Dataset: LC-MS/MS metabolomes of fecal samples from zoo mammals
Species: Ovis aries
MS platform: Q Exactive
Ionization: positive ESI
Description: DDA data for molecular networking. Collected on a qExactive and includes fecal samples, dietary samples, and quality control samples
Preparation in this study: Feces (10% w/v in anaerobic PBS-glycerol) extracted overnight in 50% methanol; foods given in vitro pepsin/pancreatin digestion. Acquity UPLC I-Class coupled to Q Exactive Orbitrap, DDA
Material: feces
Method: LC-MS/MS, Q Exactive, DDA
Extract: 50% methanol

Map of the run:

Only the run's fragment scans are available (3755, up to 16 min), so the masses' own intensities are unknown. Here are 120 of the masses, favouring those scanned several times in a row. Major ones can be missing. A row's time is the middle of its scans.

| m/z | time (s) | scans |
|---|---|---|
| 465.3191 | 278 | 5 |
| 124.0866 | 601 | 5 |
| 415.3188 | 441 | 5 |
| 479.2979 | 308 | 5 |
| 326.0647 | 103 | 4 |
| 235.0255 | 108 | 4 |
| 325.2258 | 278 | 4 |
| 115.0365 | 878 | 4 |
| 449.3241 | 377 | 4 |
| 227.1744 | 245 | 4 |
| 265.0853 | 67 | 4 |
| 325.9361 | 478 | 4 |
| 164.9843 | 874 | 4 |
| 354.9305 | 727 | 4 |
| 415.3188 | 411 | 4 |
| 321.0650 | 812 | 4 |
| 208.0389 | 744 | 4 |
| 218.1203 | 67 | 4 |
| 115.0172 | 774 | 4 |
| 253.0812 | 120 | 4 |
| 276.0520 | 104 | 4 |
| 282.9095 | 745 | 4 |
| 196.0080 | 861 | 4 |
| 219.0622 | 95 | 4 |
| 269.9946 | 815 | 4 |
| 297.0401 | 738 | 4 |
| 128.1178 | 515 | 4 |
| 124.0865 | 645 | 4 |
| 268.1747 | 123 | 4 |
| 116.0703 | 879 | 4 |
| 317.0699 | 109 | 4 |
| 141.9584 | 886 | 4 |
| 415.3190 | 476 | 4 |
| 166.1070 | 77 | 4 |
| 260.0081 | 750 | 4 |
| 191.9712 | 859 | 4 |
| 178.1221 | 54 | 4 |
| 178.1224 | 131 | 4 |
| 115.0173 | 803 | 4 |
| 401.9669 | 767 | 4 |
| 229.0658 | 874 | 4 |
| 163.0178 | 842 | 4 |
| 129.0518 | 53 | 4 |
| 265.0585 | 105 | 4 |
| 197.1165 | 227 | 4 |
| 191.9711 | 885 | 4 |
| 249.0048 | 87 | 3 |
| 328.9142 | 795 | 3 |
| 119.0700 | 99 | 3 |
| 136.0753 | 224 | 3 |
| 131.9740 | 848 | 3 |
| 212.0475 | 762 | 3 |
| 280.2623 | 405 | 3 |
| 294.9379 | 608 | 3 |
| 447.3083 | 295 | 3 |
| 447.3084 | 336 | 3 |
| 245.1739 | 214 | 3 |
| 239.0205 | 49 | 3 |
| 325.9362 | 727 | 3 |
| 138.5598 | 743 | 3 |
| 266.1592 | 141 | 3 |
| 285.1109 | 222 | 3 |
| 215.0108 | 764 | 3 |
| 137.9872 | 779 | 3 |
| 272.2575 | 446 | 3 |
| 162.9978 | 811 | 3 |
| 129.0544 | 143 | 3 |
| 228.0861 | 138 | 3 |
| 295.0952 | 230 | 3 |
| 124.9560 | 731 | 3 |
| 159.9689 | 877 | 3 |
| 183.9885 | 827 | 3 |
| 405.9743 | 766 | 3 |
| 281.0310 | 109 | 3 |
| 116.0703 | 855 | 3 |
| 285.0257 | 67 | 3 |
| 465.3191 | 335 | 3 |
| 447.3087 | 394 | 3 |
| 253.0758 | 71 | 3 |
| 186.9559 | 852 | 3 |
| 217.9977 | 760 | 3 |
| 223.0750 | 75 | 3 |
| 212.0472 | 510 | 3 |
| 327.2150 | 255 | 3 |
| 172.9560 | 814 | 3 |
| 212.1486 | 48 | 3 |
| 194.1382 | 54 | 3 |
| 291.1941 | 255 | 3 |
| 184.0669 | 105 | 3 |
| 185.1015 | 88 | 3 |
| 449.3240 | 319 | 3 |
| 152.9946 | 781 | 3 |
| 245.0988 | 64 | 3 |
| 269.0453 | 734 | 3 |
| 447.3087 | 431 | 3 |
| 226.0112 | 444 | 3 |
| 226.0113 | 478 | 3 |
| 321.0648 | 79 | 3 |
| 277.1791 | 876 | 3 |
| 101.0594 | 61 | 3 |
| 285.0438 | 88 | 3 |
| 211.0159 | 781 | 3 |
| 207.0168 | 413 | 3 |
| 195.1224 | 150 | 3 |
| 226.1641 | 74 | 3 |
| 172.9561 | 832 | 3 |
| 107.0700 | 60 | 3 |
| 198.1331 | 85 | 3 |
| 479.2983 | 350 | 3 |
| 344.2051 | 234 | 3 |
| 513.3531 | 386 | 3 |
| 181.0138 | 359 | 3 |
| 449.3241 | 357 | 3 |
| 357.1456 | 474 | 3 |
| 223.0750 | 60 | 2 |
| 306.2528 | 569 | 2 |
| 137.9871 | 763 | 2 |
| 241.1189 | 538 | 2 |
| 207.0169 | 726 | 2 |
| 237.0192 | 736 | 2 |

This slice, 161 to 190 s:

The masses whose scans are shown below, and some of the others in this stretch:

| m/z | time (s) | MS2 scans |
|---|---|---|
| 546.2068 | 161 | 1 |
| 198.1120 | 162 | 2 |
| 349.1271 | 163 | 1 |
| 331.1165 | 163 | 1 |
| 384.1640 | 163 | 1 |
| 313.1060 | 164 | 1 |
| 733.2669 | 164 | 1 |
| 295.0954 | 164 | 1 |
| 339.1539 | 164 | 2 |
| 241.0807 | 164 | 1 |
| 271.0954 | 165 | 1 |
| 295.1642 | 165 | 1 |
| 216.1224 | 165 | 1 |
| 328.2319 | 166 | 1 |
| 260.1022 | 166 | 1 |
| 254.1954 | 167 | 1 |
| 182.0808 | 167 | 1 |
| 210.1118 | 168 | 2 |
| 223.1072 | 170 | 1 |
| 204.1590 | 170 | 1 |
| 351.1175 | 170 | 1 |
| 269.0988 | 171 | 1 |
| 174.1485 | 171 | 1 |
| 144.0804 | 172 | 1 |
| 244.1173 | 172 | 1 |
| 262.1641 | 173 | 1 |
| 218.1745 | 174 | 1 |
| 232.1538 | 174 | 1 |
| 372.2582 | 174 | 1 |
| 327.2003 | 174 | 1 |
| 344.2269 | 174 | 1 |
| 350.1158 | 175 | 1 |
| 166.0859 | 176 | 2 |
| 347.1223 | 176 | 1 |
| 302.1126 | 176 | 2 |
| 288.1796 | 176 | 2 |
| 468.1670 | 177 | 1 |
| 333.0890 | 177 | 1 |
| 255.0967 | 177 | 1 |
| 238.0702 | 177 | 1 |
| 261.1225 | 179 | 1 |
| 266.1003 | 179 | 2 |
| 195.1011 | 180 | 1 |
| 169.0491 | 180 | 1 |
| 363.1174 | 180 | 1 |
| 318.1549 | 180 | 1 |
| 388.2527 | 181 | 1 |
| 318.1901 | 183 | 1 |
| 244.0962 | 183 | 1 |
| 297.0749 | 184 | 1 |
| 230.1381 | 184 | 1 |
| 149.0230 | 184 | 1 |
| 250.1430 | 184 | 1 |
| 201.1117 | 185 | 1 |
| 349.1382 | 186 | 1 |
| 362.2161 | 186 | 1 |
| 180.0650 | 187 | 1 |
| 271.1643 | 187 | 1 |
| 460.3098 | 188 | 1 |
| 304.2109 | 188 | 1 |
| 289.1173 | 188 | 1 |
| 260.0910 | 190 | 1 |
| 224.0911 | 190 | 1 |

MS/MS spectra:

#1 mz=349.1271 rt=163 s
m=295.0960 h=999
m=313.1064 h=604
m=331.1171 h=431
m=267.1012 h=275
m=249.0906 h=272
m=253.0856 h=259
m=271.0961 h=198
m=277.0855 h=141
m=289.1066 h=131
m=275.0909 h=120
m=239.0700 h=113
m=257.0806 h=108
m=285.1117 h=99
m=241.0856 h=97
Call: The ion is C18H21O7+.
Fragment ions:
  331.1171: C18H19O6+
  313.1064: C18H17O5+
  295.0960: C18H15O4+
  289.1066: C16H17O5+
  285.1117: C17H17O4+
  277.0855: C18H13O3+
  275.0909: C15H15O5+
  271.0961: C16H15O4+
  267.1012: C17H15O3+
  257.0806: C15H13O4+
  253.0856: C16H13O3+
  249.0906: C17H13O2+
  241.0856: C15H13O3+
  239.0700: C15H11O3+

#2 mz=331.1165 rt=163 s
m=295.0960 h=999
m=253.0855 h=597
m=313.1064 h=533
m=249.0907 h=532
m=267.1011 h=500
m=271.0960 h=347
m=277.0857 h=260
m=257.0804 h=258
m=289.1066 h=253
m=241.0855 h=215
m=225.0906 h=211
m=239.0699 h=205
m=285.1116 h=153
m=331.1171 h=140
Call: The ion is C18H19O6+.
Fragment ions:
  331.1171: C18H19O6+ precursor
  313.1064: C18H17O5+
  295.0960: C18H15O4+
  289.1066: C16H17O5+
  285.1116: C17H17O4+
  277.0857: C18H13O3+
  271.0960: C16H15O4+
  267.1011: C17H15O3+
  257.0804: C15H13O4+
  253.0855: C16H13O3+
  249.0907: C17H13O2+
  241.0855: C15H13O3+
  239.0699: C15H11O3+
  225.0906: C15H13O2+

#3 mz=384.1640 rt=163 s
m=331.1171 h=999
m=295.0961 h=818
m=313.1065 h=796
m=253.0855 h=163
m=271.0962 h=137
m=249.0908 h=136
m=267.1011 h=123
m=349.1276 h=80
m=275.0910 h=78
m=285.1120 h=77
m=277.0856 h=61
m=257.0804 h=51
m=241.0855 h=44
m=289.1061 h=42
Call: Likely formula C18H22O8 ([M+NH4]+, ion C18H26NO8+).
Ranked candidates for C18H22O8 [M+NH4]+:
  3-[2,3,4-tris(2-carboxyethyl)phenyl]propanoic acid, O=C(O)CCc1ccc(CCC(=O)O)c(CCC(=O)O)c1CCC(=O)O: 0.07
  OCc1c(-c2c(CO)c(CO)c(CO)c(CO)c2CO)ccc(O)c1O: 0.04
  not listed: 0.89
Fragment ions:
  349.1276: C18H21O7+
  331.1171: C18H19O6+
  313.1065: C18H17O5+
  295.0961: C18H15O4+
  289.1061: C16H17O5+
  285.1120: C17H17O4+
  275.0910: C15H15O5+
  271.0962: C16H15O4+
  267.1011: C17H15O3+
  257.0804: C15H13O4+
  253.0855: C16H13O3+
  249.0908: C17H13O2+
  241.0855: C15H13O3+

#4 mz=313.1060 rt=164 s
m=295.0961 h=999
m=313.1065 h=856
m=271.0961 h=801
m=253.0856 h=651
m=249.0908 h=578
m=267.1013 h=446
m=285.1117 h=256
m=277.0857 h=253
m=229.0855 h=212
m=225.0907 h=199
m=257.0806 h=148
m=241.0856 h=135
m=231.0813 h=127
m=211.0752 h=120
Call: The ion is C18H17O5+.
Fragment ions:
  313.1065: C18H17O5+ precursor
  295.0961: C18H15O4+
  285.1117: C17H17O4+
  277.0857: C18H13O3+
  271.0961: C16H15O4+
  267.1013: C17H15O3+
  257.0806: C15H13O4+
  253.0856: C16H13O3+
  249.0908: C17H13O2+
  241.0856: C15H13O3+
  231.0813: C17H11O+
  229.0855: C14H13O3+
  225.0907: C15H13O2+
  211.0752: C14H11O2+

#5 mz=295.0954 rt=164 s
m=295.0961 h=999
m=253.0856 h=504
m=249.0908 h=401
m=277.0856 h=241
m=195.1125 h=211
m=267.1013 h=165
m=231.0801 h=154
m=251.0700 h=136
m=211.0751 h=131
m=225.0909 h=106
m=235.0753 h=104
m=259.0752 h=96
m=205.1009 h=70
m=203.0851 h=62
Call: The ion is C18H15O4+.
Fragment ions:
  295.0961: C18H15O4+ precursor
  277.0856: C18H13O3+
  267.1013: C17H15O3+
  259.0752: C18H11O2+
  253.0856: C16H13O3+
  251.0700: C16H11O3+
  249.0908: C17H13O2+
  235.0753: C16H11O2+
  231.0801: C17H11O+
  225.0909: C15H13O2+
  211.0751: C14H11O2+
  205.1009: C16H13+
  203.0851: C16H11+

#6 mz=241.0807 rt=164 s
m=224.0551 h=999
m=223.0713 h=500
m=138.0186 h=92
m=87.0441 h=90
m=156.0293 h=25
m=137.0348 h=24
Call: Likely formula C10H12N2O5 ([M+H]+, ion C10H13N2O5+).
Fragment ions:
  224.0551: C10H10NO5+
  223.0713: C10H11N2O4+
  138.0186: C6H4NO3+
  87.0441: C4H7O2+

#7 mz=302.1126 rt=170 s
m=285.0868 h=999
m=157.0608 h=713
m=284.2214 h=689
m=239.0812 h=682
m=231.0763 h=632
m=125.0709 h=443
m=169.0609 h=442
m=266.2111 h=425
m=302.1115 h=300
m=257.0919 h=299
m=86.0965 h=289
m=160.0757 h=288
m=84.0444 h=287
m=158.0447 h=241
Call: The ion is C15H16N3O4+.
Fragment ions:
  302.1115: C15H16N3O4+ precursor
  285.0868: C15H13N2O4+
  257.0919: C14H13N2O3+
  239.0812: C14H11N2O2+
  231.0763: C12H11N2O3+
  169.0609: C7H9N2O3+
  160.0757: C10H10NO+
  158.0447: C6H8NO4+
  157.0608: C6H9N2O3+
  125.0709: C6H9N2O+
  84.0444: C4H6NO+

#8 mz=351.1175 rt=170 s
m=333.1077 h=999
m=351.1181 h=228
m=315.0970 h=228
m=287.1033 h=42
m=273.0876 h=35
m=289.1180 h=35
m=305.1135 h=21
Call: The ion is C16H19N2O7+.
Fragment ions:
  351.1181: C16H19N2O7+ precursor
  333.1077: C16H17N2O6+
  315.0970: C16H15N2O5+
  287.1033: C15H15N2O4+

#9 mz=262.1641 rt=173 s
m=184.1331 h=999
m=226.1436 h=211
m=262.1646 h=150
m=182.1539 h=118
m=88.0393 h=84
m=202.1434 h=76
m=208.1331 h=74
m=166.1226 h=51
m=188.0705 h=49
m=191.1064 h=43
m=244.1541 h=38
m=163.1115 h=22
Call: The ion is C12H24NO5+.
Fragment ions:
  262.1646: C12H24NO5+ precursor
  226.1436: C12H20NO3+
  208.1331: C12H18NO2+
  202.1434: C10H20NO3+
  191.1064: C12H15O2+
  184.1331: C10H18NO2+
  182.1539: C11H20NO+
  166.1226: C10H16NO+
  88.0393: C3H6NO2+

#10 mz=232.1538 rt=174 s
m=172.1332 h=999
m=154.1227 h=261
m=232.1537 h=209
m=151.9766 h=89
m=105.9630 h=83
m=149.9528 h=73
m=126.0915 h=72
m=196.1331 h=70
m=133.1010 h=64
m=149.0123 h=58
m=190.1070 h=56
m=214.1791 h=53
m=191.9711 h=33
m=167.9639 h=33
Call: The ion is C11H22NO4+.
Fragment ions:
  232.1537: C11H22NO4+ precursor
  196.1331: C11H18NO2+
  190.1070: C8H16NO4+
  172.1332: C9H18NO2+
  154.1227: C9H16NO+
  133.1010: C10H13+
  126.0915: C7H12NO+

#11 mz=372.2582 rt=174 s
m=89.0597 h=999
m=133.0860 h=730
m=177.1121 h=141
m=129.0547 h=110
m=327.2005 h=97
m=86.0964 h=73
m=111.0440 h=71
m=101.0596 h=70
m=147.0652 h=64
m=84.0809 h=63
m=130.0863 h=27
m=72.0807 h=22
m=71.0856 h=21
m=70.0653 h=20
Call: Likely formula C16H34O8 ([M+NH4]+, ion C16H38NO8+). Likely class: Organooxygen compounds.
Fragment ions:
  327.2005: C14H31O8+
  177.1121: C8H17O4+
  147.0652: C6H11O4+
  133.0860: C6H13O3+
  129.0547: C6H9O3+
  111.0440: C6H7O2+
  101.0596: C5H9O2+
  89.0597: C4H9O2+

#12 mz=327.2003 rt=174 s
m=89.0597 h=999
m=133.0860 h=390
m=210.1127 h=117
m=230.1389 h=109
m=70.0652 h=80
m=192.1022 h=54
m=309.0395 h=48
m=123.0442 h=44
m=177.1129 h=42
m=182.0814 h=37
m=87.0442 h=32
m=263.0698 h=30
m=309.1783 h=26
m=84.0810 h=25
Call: Best structure, with high confidence: heptaethylene glycol, OCCOCCOCCOCCOCCOCCOCCO (C14H30O8, [M+H]+). A better scan would help confirm this.
Ranked candidates for C14H30O8 [M+H]+:
  heptaethylene glycol, OCCOCCOCCOCCOCCOCCOCCO: 0.92
  not listed: 0.08
Fragment ions:
  177.1129: C8H17O4+ from *CCOCCOCCOCCO
  133.0860: C6H13O3+ from *CCOCCOCCO
  123.0442: C7H7O2+
  89.0597: C4H9O2+ from *CCOCCO

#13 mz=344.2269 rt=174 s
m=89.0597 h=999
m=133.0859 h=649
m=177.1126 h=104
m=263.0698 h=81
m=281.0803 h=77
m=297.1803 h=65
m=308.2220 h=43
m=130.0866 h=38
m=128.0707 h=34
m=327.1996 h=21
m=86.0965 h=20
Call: Comes out with scan 12, and the two masses fit one molecule, C14H30O8, as [M+H]+ there and [M+NH4]+ here. Best structure, with high confidence: heptaethylene glycol, OCCOCCOCCOCCOCCOCCOCCO (C14H30O8, [M+NH4]+).
Ranked candidates for C14H30O8 [M+NH4]+:
  heptaethylene glycol, OCCOCCOCCOCCOCCOCCOCCO: 0.92
  not listed: 0.08
Fragment ions:
  177.1126: C8H17O4+ from *CCOCCOCCOCCO
  133.0859: C6H13O3+ from *CCOCCOCCO
  89.0597: C4H9O2+ from *CCOCCO

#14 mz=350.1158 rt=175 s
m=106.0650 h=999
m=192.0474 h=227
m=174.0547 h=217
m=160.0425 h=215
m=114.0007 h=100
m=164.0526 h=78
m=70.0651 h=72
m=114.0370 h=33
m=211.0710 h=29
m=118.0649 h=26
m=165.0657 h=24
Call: [M+H]+, C16H19N3O4S, CC1(C)SC2C(NC(=O)C(N)c3ccccc3)C(=O)N2C1C(=O)O, Ampicillin [level 2].
Fragment ions:
  211.0710: C9H11N2O4+
  192.0474: C10H10NOS+
  174.0547: C10H8NO2+
  165.0657: C8H9N2O2+
  164.0526: C9H10NS+
  160.0425: C6H10NO2S+
  118.0649: C8H8N+
  114.0370: C5H8NS+
  114.0007: C4H4NOS+
  106.0650: C7H8N+ from *C(N)c1ccccc1
  70.0651: C4H8N+

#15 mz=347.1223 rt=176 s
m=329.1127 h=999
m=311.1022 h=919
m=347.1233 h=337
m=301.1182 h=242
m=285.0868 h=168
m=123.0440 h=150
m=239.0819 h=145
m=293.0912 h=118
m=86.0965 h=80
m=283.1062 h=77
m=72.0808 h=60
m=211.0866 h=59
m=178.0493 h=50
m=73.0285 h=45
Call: Likely formula C17H18N2O6 ([M+H]+, ion C17H19N2O6+).
Ranked candidates for C17H18N2O6 [M+H]+:
  O=C(O)c1cc2c([nH]c3ccccc32)c(C(O)CC(O)C(O)CO)n1 (in silico): 0.13
  O=C(O)C(O)CC(O)C(O)C(O)c1nccc2c1[nH]c1ccccc12 (in silico): 0.04
  not listed: 0.83
Fragment ions:
  347.1233: C17H19N2O6+ precursor
  329.1127: C17H17N2O5+
  311.1022: C17H15N2O4+
  301.1182: C16H17N2O4+
  293.0912: C17H13N2O3+
  285.0868: C15H13N2O4+
  239.0819: C14H11N2O2+
  211.0866: C13H11N2O+
  178.0493: C9H8NO3+
  123.0440: C7H7O2+
  86.0965: C5H12N+
  73.0285: C3H5O2+
  72.0808: C4H10N+

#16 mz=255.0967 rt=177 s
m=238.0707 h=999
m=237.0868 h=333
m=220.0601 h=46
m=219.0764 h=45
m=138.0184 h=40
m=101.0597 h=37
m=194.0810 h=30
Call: The ion is C11H15N2O5+.
Fragment ions:
  238.0707: C11H12NO5+
  237.0868: C11H13N2O4+
  220.0601: C11H10NO4+
  219.0764: C11H11N2O3+
  138.0184: C6H4NO3+

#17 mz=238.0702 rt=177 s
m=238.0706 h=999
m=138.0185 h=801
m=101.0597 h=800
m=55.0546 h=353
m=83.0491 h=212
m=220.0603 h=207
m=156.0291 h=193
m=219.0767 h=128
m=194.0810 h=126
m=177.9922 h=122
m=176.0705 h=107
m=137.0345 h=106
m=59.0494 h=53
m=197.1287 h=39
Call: Ion formula probably C11H12NO5+.
Fragment ions:
  238.0706: C11H12NO5+ precursor
  220.0603: C11H10NO4+
  194.0810: C10H12NO3+
  176.0705: C10H10NO2+
  156.0291: C6H6NO4+
  138.0185: C6H4NO3+
  101.0597: C5H9O2+
  83.0491: C5H7O+
  59.0494: C3H7O+
  55.0546: C4H7+

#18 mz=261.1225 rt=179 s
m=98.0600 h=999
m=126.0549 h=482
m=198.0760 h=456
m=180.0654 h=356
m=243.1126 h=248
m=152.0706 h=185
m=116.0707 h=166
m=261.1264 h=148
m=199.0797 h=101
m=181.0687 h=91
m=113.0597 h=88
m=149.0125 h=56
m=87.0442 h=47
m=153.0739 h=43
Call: The ion is C14H17N2O3+.
Fragment ions:
  261.1264: C14H17N2O3+ precursor
  243.1126: C14H15N2O2+
  180.0654: C9H10NO3+
  152.0706: C8H10NO2+
  126.0549: C6H8NO2+
  116.0707: C5H10NO2+
  113.0597: C6H9O2+
  98.0600: C5H8NO+
  87.0442: C4H7O2+

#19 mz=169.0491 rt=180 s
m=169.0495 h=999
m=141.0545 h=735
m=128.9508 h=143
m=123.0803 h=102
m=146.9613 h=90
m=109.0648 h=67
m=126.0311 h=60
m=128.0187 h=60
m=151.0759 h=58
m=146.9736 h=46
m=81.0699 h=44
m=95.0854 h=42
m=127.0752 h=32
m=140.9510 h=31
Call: Likely formula C8H8O4 ([M+H]+, ion C8H9O4+).
Ranked candidates for C8H8O4 [M+H]+:
  2,6-Dimethoxyquinone, COC1=CC(=O)C=C(OC)C1=O: 0.11
  3-hydroxy-4-methoxy-6-oxocyclohexa-2,4-diene-1-carbaldehyde, COC1=CC(=O)C(C=O)C=C1O: 0.05
  (3-hydroxy-4-methoxyphenyl) formate, COc1ccc(OC=O)cc1O: 0.03
  not listed: 0.81
Fragment ions:
  169.0495: C8H9O4+ precursor
  141.0545: C7H9O3+
  81.0699: C6H9+

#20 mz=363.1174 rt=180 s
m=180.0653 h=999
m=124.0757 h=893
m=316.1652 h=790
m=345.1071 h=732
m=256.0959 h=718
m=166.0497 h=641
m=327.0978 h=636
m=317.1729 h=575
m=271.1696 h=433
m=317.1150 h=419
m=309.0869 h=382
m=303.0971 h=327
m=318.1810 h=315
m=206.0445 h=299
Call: Likely formula C17H18N2O7 ([M+H]+, ion C17H19N2O7+).
Fragment ions:
  345.1071: C17H17N2O6+
  327.0978: C17H15N2O5+
  309.0869: C17H13N2O4+
  303.0971: C15H15N2O5+
  256.0959: C15H14NO3+
  206.0445: C10H8NO4+
  180.0653: C9H10NO3+
  166.0497: C8H8NO3+
  124.0757: C7H10NO+

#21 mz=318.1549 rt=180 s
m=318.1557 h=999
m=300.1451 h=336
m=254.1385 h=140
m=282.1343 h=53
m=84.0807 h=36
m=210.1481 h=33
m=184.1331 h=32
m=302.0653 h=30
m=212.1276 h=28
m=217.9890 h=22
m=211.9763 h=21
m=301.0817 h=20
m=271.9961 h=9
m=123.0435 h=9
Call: Ion formula probably C14H24NO7+. A better scan would help confirm this.
Fragment ions:
  318.1557: C14H24NO7+ precursor
  300.1451: C14H22NO6+
  282.1343: C14H20NO5+
  254.1385: C13H20NO4+
  212.1276: C11H18NO3+
  210.1481: C12H20NO2+
  184.1331: C10H18NO2+
  84.0807: C5H10N+

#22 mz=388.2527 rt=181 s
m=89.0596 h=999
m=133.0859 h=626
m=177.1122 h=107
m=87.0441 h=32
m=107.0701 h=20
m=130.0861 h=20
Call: Best structure, with high confidence: Octaethylene glycol, OCCOCCOCCOCCOCCOCCOCCOCCO (C16H34O9, [M+NH4]+).
Ranked candidates for C16H34O9 [M+NH4]+:
  Octaethylene glycol, OCCOCCOCCOCCOCCOCCOCCOCCO: 0.91
  not listed: 0.09
Fragment ions:
  177.1122: C8H17O4+ from *CCOCCOCCOCCO
  133.0859: C6H13O3+ from *CCOCCOCCO
  89.0596: C4H9O2+ from *CCOCCO

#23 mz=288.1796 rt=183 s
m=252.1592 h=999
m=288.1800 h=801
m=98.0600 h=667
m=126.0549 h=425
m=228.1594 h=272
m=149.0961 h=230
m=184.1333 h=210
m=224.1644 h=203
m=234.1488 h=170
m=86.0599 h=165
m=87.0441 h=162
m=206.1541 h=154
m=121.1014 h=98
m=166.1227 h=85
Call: Likely formula C14H25NO5 ([M+H]+, ion C14H26NO5+).
Fragment ions:
  288.1800: C14H26NO5+ precursor
  252.1592: C14H22NO3+
  234.1488: C14H20NO2+
  228.1594: C12H22NO3+
  224.1644: C13H22NO2+
  206.1541: C13H20NO+
  184.1333: C10H18NO2+
  166.1227: C10H16NO+
  149.0961: C10H13O+
  126.0549: C6H8NO2+
  121.1014: C9H13+
  98.0600: C5H8NO+
  87.0441: C4H7O2+
  86.0599: C4H8NO+

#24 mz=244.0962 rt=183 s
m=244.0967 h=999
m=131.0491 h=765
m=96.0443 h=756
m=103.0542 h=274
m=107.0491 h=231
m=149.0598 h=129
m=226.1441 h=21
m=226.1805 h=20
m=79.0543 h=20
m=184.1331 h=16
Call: The ion is C14H14NO3+.
Fragment ions:
  244.0967: C14H14NO3+ precursor
  149.0598: C9H9O2+
  131.0491: C9H7O+
  107.0491: C7H7O+
  103.0542: C8H7+
  96.0443: C5H6NO+

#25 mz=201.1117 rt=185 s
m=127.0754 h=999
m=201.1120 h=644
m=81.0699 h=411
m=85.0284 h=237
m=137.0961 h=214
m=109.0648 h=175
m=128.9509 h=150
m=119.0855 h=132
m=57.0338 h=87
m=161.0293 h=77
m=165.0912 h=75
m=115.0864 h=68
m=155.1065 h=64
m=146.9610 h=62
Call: The ion is C10H17O4+.
Fragment ions:
  201.1120: C10H17O4+ precursor
  165.0912: C10H13O2+
  155.1065: C9H15O2+
  137.0961: C9H13O+
  127.0754: C7H11O2+
  119.0855: C9H11+
  109.0648: C7H9O+
  85.0284: C4H5O2+
  81.0699: C6H9+
  57.0338: C3H5O+

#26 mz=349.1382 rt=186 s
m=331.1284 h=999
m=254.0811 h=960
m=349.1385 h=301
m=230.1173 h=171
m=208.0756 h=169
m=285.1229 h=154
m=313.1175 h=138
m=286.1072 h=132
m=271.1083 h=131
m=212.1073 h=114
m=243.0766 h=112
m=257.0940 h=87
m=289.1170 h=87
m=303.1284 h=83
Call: Likely formula C17H20N2O6 ([M+H]+, ion C17H21N2O6+).
Fragment ions:
  349.1385: C17H21N2O6+ precursor
  331.1284: C17H19N2O5+
  313.1175: C17H17N2O4+
  286.1072: C16H16NO4+
  285.1229: C16H17N2O3+
  271.1083: C15H15N2O3+
  254.0811: C15H12NO3+
  243.0766: C13H11N2O3+
  230.1173: C14H16NO2+
  212.1073: C14H14NO+
  208.0756: C14H10NO+

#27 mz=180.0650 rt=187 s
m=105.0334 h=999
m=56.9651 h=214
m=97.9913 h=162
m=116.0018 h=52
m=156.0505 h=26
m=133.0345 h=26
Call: The ion is C9H10NO3+.
Fragment ions:
  105.0334: C7H5O+

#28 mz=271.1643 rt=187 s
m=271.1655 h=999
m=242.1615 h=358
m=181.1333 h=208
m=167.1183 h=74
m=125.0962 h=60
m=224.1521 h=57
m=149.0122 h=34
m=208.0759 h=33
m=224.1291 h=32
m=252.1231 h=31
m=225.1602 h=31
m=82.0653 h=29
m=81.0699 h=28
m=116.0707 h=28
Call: Ion formula probably C13H23N2O4+.
Ranked candidates for C13H22N2O4 [M+H]+:
  CC12CN3CC(C)(CN(C1)C3C(O)C(O)CO)C2=O (in silico): 0.15
  not listed: 0.85
Fragment ions:
  271.1655: C13H23N2O4+ precursor
  225.1602: C12H21N2O2+
  224.1521: C12H20N2O2+•
  181.1333: C10H17N2O+
  167.1183: C9H15N2O+
  125.0962: C8H13O+
  116.0707: C5H10NO2+
  82.0653: C5H8N+
  81.0699: C6H9+

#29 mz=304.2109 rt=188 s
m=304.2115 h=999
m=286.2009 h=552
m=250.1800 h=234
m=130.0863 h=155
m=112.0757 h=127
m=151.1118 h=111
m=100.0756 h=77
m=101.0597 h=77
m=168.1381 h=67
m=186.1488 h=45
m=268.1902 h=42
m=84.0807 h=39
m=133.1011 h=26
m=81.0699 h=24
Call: Likely formula C15H29NO5 ([M+H]+, ion C15H30NO5+).
Fragment ions:
  304.2115: C15H30NO5+ precursor
  286.2009: C15H28NO4+
  268.1902: C15H26NO3+
  250.1800: C15H24NO2+
  186.1488: C10H20NO2+
  168.1381: C10H18NO+
  151.1118: C10H15O+
  133.1011: C10H13+
  130.0863: C6H12NO2+
  112.0757: C6H10NO+
  101.0597: C5H9O2+
  100.0756: C5H10NO+
  84.0807: C5H10N+
  81.0699: C6H9+

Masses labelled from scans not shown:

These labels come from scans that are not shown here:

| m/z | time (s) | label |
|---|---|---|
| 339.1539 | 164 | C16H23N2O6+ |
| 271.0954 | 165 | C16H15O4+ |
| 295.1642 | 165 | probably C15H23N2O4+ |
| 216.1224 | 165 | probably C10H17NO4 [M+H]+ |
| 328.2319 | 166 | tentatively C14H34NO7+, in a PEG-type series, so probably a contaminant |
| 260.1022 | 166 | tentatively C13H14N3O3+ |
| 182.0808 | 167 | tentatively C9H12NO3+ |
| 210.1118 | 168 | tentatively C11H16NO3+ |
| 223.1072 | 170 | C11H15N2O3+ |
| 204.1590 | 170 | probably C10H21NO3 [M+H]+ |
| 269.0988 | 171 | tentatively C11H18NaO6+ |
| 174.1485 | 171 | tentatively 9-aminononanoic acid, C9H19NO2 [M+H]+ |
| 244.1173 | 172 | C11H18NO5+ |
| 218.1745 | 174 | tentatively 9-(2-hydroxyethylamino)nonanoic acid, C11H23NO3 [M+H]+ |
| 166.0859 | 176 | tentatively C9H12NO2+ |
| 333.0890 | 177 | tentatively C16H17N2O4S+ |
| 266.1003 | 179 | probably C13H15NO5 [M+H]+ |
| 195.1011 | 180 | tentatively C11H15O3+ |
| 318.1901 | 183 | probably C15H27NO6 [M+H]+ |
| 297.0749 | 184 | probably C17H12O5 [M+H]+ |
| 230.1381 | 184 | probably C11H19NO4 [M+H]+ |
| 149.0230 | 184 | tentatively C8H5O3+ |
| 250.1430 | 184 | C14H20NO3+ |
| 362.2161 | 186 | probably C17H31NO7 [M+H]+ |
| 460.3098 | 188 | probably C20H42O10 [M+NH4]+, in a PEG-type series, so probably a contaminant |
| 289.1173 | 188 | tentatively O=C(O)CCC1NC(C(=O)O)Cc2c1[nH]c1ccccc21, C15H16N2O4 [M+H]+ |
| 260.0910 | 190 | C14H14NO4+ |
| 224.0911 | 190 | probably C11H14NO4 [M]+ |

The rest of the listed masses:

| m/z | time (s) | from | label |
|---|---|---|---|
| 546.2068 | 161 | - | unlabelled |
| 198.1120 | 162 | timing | probably [M+H-H2O]+ of the molecule that gives 216.1224 (C10H17NO4) |
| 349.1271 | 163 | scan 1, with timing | probably [M+H-H2O]+ of the molecule that gives 384.1640 (C18H22O8) |
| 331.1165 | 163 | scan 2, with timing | probably [M+H-2H2O]+ of the molecule that gives 384.1640 (C18H22O8) |
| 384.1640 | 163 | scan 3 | probably C18H22O8 [M+NH4]+ |
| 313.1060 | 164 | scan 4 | C18H17O5+ |
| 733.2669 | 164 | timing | probably [2M+H]+ of the molecule that gives 384.1640 (C18H22O8) |
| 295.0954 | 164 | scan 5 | C18H15O4+ |
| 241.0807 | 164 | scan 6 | probably C10H12N2O5 [M+H]+ |
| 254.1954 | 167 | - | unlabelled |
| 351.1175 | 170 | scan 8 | C16H19N2O7+ |
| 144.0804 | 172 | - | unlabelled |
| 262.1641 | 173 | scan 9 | C12H24NO5+ |
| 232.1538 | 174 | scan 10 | C11H22NO4+ |
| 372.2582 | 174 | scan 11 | probably C16H34O8 [M+NH4]+, in a PEG-type series, so probably a contaminant |
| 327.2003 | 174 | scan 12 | likely heptaethylene glycol, C14H30O8 [M+H]+, usually a lab contaminant |
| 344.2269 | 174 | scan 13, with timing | probably [M+NH4]+ of the molecule that gives 327.2003 (likely heptaethylene glycol), usually a lab contaminant |
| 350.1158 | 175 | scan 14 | putatively Ampicillin, C16H19N3O4S [M+H]+ |
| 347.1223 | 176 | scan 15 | probably C17H18N2O6 [M+H]+ |
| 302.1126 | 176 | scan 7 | C15H16N3O4+ |
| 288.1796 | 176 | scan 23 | probably C14H25NO5 [M+H]+ |
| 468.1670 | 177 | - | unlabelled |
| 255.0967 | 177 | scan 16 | C11H15N2O5+ |
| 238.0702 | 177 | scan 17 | tentatively C11H12NO5+ |
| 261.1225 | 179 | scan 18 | C14H17N2O3+ |
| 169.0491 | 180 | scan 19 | probably C8H8O4 [M+H]+ |
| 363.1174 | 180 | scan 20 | probably C17H18N2O7 [M+H]+ |
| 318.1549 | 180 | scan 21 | tentatively C14H24NO7+ |
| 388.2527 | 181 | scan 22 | Octaethylene glycol, C16H34O9 [M+NH4]+, usually a lab contaminant |
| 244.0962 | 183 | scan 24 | C14H14NO3+ |
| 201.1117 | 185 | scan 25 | C10H17O4+ |
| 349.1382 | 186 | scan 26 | probably C17H20N2O6 [M+H]+ |
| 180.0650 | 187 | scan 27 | C9H10NO3+ |
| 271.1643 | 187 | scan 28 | tentatively C13H23N2O4+ |
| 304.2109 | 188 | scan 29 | probably C15H29NO5 [M+H]+ |

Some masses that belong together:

- At 163 s, 4 masses probably come from one molecule, C18H22O8: 384.1640 [M+NH4]+, 349.1271 [M+H-H2O]+, 331.1165 [M+H-2H2O]+ and 733.2669 [2M+H]+.
- At 165 s, 2 masses probably come from one molecule, C10H17NO4: 216.1224 [M+H]+ and 198.1120 [M+H-H2O]+.
- At 174 s, 2 masses probably come from one molecule, likely heptaethylene glycol (C14H30O8), usually a lab contaminant: 327.2003 [M+H]+ and 344.2269 [M+NH4]+.